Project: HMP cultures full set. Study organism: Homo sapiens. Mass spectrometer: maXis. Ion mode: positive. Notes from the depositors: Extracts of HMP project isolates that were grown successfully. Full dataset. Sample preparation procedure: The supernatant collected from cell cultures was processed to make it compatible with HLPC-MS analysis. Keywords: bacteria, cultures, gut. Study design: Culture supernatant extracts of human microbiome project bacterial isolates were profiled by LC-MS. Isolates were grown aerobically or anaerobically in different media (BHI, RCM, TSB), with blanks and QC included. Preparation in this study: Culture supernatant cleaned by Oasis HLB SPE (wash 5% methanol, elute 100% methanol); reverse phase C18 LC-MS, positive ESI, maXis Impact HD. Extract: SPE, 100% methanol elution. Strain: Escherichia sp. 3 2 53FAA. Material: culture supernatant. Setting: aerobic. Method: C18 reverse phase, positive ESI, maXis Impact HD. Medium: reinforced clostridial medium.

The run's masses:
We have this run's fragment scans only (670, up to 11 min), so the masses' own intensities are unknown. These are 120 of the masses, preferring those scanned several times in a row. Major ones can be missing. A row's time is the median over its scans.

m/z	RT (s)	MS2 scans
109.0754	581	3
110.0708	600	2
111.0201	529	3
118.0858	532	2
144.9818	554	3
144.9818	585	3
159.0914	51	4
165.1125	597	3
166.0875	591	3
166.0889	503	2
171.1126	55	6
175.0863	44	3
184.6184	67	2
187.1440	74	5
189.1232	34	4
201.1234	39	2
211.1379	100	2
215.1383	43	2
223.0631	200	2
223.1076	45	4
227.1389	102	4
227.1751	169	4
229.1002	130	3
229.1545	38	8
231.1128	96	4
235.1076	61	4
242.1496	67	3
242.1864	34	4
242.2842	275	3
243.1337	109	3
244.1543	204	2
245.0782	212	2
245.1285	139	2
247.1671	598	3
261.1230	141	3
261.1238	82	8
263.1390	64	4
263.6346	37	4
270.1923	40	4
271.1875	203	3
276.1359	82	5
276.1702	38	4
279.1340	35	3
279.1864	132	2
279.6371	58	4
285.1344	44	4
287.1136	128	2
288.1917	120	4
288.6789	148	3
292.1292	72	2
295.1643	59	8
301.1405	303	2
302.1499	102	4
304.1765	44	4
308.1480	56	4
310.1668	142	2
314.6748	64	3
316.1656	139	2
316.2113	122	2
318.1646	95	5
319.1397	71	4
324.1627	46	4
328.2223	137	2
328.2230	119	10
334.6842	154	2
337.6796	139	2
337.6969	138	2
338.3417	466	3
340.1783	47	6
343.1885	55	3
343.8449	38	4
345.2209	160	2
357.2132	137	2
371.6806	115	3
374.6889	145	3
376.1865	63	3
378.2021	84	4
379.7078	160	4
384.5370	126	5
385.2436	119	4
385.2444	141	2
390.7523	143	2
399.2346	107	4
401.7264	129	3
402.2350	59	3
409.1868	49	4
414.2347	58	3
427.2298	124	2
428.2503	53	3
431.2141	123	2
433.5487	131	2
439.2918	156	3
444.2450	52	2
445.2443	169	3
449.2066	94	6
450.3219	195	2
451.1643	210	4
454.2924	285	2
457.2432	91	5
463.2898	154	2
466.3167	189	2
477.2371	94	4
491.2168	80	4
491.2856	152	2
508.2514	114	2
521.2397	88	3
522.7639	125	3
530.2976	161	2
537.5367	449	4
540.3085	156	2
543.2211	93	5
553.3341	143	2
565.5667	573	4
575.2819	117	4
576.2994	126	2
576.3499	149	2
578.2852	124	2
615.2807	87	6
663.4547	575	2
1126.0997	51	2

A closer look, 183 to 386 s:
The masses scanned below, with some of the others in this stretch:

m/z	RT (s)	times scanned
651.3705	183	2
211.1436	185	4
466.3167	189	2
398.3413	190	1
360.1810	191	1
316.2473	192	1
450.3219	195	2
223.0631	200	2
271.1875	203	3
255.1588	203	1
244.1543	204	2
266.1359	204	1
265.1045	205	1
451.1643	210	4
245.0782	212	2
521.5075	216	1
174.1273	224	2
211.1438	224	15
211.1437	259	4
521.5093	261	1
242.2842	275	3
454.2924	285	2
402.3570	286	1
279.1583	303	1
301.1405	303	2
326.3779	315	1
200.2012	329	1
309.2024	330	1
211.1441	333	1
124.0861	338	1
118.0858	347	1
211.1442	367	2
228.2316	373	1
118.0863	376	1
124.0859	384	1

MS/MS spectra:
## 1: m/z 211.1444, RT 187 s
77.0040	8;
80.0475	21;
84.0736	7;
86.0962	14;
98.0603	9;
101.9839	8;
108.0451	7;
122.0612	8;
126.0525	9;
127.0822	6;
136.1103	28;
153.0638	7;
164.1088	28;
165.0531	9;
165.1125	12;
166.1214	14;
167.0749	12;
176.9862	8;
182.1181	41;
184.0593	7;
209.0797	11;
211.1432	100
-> C11H19N2O2+; most likely C11H18N2O2 as [M+H]+. No structure assigned.

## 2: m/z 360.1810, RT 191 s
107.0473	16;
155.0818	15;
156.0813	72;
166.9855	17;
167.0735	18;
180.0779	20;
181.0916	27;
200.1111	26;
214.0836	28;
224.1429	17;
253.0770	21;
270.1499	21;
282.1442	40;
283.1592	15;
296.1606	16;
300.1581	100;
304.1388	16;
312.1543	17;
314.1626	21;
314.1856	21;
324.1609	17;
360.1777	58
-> Best ion formula, uncertain: C20H26NO5+.
Fragment ions: m/z 156.0813 C11H10N+; m/z 167.0735 C12H9N+•; m/z 180.0779 C10H12O3+•; m/z 214.0836 C10H14O5+•; m/z 224.1429 C16H18N+; m/z 270.1499 C17H20NO2+; m/z 282.1442 C15H22O5+•; m/z 296.1606 C16H24O5+•; m/z 300.1581 C18H22NO3+; m/z 324.1609 C20H22NO3+; m/z 360.1777 C20H26NO5+ (precursor)

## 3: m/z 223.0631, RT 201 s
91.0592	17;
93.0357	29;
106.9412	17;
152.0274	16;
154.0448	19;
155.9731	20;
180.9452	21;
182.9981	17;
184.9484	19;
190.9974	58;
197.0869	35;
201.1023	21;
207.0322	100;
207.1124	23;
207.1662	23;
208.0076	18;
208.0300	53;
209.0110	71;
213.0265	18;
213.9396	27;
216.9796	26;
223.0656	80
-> Reads as siloxane background ion. A better scan would help confirm this.

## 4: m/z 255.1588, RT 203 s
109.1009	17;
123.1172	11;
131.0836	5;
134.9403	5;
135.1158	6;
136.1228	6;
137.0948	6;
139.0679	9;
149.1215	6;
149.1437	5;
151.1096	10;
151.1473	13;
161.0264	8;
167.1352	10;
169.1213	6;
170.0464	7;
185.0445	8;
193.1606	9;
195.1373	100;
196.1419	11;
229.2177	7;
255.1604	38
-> Best ion formula, uncertain: C14H23O4+.
Fragment ions: m/z 109.1009 C8H13+; m/z 123.1172 C9H15+; m/z 135.1158 C10H15+; m/z 137.0948 C9H13O+; m/z 151.1473 C11H19+; m/z 169.1213 C10H17O2+; m/z 195.1373 C12H19O2+; m/z 255.1604 C14H23O4+ (precursor)

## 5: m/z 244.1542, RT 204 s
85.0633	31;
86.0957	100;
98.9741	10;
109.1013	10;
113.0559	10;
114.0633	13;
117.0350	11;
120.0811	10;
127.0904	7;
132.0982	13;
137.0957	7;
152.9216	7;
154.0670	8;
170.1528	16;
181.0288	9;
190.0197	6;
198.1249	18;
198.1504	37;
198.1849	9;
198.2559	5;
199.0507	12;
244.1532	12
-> Composition C12H22NO4+; not identified further. A better scan would help confirm this.
Fragment ions: m/z 86.0957 C5H12N+; m/z 109.1013 C8H13+; m/z 137.0957 C9H13O+; m/z 170.1528 C10H20NO+; m/z 244.1532 C12H22NO4+ (precursor)

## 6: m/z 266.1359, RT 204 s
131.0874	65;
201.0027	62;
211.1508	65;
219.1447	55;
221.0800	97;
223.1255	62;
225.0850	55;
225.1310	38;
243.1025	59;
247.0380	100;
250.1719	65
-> Best ion formula, uncertain: C12H21NNaO4+. This ion alone may not settle the call.

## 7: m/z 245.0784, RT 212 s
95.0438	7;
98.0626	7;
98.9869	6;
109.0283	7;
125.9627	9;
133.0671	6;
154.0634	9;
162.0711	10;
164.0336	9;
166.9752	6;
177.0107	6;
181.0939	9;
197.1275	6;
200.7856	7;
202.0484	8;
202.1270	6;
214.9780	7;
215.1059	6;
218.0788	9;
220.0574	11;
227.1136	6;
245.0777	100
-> Best ion formula, uncertain: C12H14NaO4+. A better scan would help confirm this.

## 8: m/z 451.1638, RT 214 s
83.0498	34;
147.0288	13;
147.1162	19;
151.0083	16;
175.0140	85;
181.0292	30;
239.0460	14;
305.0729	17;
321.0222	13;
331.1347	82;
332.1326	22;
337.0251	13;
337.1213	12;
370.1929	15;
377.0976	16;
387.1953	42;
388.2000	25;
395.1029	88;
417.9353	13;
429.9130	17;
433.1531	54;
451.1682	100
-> Losses from the precursor: H2O to 433.1531, C4H8 to 395.1029. Small ions: 147.1162 C11H15+, 83.0498 C5H7O+.

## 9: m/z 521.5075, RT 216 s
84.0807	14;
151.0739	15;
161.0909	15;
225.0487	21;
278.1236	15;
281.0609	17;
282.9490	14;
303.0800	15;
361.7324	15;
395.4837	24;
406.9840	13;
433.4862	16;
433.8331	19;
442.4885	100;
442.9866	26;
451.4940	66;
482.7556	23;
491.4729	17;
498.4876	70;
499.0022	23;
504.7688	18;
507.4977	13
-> Small ions: 161.0909 C6H13N2O3+, 84.0807 C5H10N+.

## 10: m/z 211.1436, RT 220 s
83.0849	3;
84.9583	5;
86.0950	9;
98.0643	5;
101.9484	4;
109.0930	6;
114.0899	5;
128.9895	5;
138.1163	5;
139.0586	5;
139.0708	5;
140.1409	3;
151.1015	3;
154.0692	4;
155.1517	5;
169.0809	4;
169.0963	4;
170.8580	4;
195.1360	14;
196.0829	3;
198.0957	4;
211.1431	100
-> Best ion formula, uncertain: C11H19N2O2+.

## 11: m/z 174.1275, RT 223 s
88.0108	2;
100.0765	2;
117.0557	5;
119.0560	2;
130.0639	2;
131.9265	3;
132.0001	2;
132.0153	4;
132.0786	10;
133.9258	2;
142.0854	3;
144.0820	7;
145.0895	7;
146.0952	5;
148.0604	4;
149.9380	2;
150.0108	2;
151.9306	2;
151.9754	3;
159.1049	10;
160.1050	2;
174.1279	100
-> [M+H]+ of C12H15N; best candidate, uncertain: 2,2,4-Trimethyl-1,2-dihydroquinoline, CC1=CC(C)(C)Nc2ccccc21.

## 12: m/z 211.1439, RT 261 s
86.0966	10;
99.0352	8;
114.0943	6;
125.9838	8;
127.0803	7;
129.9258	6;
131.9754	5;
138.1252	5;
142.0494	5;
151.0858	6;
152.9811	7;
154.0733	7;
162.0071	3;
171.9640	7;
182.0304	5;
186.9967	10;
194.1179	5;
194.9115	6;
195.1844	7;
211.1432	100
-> C11H19N2O2+; most likely C11H18N2O2 as [M+H]+. No structure assigned.

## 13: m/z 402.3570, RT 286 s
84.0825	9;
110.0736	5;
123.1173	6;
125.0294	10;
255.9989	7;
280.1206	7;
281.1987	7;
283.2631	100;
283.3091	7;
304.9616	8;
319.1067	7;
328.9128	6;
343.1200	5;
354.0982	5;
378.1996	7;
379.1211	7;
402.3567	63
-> Composition C23H48NO4+; not identified further. A better scan would help confirm this.
Fragment ions: m/z 123.1173 C9H15+; m/z 283.2631 C18H35O2+; m/z 402.3567 C23H48NO4+ (precursor)

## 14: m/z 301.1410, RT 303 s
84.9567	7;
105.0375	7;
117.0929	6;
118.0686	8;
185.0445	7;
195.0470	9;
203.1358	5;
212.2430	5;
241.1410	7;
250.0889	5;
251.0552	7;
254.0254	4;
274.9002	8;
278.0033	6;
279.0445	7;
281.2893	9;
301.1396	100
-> Best ion formula, uncertain: C16H22NaO4+. A better scan would help confirm this.

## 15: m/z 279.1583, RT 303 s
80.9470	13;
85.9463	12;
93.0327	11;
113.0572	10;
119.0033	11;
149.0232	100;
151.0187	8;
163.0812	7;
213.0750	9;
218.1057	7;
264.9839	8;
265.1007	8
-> C16H23O4+; most likely C16H22O4 as [M+H]+. No structure assigned. Class: Benzene and substituted derivatives.
Fragment ions: m/z 93.0327 C6H5O+; m/z 149.0232 C8H5O3+
Possible structures for C16H22O4 [M+H]+ (probability): Octyl hydrogen phthalate, CCCCCCCCOC(=O)c1ccccc1C(=O)O, p=19%; Dibutyl phthalate, CCCCOC(=O)c1ccccc1C(=O)OCCCC, p=7%; Diisobutyl phthalate, CC(C)COC(=O)c1ccccc1C(=O)OCC(C)C, p=7%; 2-Methyl butyl propyl phthalate, CCCOC(=O)c1ccccc1C(=O)OCC(C)CC, p=4%; something else, p=63%

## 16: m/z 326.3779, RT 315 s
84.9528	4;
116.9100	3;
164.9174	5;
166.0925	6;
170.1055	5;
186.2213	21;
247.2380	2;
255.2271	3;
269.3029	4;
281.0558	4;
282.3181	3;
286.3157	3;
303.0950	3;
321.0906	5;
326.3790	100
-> Tentatively Didecyl-dimethylammonium, CCCCCCCCCC[N+](C)(C)CCCCCCCCCC or a related isomer (C22H48N, [M]+).

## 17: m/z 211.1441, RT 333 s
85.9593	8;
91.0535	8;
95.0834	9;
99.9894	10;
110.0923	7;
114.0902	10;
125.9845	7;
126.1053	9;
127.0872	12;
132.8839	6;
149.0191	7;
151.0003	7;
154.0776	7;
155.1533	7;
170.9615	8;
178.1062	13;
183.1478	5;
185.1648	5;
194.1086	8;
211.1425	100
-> Best ion formula, uncertain: C11H19N2O2+.

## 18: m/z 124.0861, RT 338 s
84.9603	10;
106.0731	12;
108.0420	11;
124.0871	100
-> Composition C6H10N3+; not identified further. A better scan would help confirm this.

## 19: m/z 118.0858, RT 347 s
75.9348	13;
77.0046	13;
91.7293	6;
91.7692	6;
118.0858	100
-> Best ion formula, uncertain: C5H12NO2+. A better scan would help confirm this.

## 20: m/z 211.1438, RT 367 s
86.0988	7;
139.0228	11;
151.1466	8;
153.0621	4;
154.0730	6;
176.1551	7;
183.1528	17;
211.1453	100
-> C11H19N2O2+; most likely C11H18N2O2 as [M+H]+. No structure assigned.

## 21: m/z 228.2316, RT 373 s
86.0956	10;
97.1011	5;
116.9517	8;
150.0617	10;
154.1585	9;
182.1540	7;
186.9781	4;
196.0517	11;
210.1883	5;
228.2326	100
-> Best ion formula, uncertain: C14H30NO+. A better scan would help confirm this.

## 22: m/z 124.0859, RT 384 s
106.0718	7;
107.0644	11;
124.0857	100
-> Composition C6H10N3+; not identified further. A better scan would help confirm this.

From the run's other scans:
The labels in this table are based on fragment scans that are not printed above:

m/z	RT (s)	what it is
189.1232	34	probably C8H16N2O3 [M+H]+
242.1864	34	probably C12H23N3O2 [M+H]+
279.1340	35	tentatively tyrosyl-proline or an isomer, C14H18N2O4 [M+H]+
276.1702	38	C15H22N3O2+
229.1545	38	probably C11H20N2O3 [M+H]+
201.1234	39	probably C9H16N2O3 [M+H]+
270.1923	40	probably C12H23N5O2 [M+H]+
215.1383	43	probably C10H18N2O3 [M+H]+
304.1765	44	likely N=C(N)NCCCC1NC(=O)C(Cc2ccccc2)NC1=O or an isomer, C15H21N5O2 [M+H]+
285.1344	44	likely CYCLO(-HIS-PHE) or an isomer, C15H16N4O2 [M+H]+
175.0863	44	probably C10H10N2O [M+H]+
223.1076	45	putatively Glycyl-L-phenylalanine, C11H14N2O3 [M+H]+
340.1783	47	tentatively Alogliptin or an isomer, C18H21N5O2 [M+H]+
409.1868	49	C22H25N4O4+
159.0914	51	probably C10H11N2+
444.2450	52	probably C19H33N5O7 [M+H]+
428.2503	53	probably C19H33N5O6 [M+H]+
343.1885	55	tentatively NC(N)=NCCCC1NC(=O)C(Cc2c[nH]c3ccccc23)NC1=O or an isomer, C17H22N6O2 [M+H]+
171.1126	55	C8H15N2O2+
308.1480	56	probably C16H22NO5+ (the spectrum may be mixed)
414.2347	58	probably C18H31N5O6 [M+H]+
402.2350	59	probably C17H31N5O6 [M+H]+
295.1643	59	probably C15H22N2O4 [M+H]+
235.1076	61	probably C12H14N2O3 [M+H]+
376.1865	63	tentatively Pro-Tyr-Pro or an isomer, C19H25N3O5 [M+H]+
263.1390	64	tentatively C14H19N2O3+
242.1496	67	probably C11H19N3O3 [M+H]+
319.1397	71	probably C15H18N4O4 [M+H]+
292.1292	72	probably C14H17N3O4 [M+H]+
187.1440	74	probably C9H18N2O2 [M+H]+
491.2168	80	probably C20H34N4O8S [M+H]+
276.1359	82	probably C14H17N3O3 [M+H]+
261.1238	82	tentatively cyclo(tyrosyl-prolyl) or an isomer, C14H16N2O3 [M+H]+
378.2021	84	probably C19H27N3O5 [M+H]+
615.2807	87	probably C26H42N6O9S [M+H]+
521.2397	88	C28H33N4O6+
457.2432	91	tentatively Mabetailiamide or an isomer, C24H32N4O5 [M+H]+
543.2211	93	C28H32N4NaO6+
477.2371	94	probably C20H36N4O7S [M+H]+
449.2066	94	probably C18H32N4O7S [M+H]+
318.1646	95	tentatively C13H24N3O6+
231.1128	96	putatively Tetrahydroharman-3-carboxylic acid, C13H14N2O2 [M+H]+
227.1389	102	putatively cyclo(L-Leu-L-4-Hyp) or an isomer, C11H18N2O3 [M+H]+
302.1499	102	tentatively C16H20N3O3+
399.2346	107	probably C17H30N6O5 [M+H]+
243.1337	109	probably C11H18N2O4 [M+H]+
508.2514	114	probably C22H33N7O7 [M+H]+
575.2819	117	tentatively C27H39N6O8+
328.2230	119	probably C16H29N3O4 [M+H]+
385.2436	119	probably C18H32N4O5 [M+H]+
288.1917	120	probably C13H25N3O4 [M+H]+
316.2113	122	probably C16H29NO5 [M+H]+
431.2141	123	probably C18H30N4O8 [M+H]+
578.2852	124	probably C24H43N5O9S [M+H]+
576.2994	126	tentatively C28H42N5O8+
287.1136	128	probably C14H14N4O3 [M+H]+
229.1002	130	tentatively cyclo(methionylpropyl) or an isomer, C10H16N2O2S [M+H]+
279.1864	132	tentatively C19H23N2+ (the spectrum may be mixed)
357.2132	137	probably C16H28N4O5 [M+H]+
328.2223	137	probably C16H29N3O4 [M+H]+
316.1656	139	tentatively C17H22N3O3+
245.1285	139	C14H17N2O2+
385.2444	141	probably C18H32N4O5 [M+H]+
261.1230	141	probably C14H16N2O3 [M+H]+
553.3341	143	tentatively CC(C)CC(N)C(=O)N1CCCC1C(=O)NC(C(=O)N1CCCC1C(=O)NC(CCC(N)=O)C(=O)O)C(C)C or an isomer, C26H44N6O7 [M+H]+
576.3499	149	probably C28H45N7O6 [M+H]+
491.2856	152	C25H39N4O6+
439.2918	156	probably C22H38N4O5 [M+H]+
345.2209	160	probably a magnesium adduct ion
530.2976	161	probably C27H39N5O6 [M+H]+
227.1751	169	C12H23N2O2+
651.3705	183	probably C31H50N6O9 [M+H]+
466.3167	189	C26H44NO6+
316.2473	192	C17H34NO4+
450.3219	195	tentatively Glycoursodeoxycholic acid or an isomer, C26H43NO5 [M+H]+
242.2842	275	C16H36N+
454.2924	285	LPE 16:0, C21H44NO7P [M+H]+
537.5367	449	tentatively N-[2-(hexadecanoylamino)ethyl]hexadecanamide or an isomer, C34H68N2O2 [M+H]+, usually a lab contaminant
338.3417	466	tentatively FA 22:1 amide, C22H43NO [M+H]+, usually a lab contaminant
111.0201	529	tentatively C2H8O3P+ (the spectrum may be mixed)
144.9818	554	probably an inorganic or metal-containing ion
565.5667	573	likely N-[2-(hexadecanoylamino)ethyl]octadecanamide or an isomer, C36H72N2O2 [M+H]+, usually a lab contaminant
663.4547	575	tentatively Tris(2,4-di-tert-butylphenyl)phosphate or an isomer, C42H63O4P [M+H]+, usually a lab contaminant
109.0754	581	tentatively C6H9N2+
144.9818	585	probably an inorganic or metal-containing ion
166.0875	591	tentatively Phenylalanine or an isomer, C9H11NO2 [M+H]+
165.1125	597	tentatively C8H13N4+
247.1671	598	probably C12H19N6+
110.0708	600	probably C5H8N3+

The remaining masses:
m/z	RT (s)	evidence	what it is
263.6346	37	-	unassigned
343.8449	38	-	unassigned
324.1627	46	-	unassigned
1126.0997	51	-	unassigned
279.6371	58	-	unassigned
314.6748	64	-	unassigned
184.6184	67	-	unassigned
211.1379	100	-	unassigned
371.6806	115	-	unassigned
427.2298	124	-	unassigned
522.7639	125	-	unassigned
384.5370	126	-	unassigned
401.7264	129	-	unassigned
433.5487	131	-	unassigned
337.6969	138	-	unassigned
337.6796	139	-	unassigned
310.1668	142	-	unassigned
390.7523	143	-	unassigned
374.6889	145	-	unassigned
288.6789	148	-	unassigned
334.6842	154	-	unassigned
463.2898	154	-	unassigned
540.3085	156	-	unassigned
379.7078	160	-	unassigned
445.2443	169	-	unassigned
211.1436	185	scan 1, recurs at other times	probably C11H18N2O2 [M+H]+ (perhaps background, or a peak's tail)
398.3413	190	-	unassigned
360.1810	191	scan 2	tentatively C20H26NO5+
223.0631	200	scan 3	probably a siloxane background ion
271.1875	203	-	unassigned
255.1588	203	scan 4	tentatively C14H23O4+
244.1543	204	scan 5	probably C12H22NO4+
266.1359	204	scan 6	tentatively C12H21NNaO4+
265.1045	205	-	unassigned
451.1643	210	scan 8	unassigned
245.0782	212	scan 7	tentatively C12H14NaO4+
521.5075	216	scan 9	unassigned
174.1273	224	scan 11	tentatively 2,2,4-Trimethyl-1,2-dihydroquinoline, C12H15N [M+H]+, usually a lab contaminant
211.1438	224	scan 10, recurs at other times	tentatively C11H19N2O2+ (perhaps background, or a peak's tail)
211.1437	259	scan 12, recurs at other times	probably C11H18N2O2 [M+H]+ (perhaps background, or a peak's tail)
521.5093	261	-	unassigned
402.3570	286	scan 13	probably C23H48NO4+
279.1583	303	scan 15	probably C16H22O4 [M+H]+
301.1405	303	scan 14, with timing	probably [M+Na]+ of the molecule that gives 279.1583 (C16H22O4)
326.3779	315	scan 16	tentatively Didecyl-dimethylammonium or an isomer, C22H48N [M]+, usually a lab contaminant
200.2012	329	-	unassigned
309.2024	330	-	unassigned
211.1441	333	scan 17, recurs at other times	tentatively C11H19N2O2+ (perhaps background, or a peak's tail)
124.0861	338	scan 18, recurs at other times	probably C6H10N3+ (perhaps background, or a peak's tail)
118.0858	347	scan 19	tentatively C5H12NO2+
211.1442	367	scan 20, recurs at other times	probably C11H18N2O2 [M+H]+ (perhaps background, or a peak's tail)
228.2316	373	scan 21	tentatively C14H30NO+
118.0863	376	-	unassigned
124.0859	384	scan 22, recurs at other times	probably C6H10N3+ (perhaps background, or a peak's tail)
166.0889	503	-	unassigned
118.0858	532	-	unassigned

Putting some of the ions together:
- At 303 s, 2 masses probably come from one molecule, C16H22O4: 279.1583 [M+H]+ and 301.1405 [M+Na]+.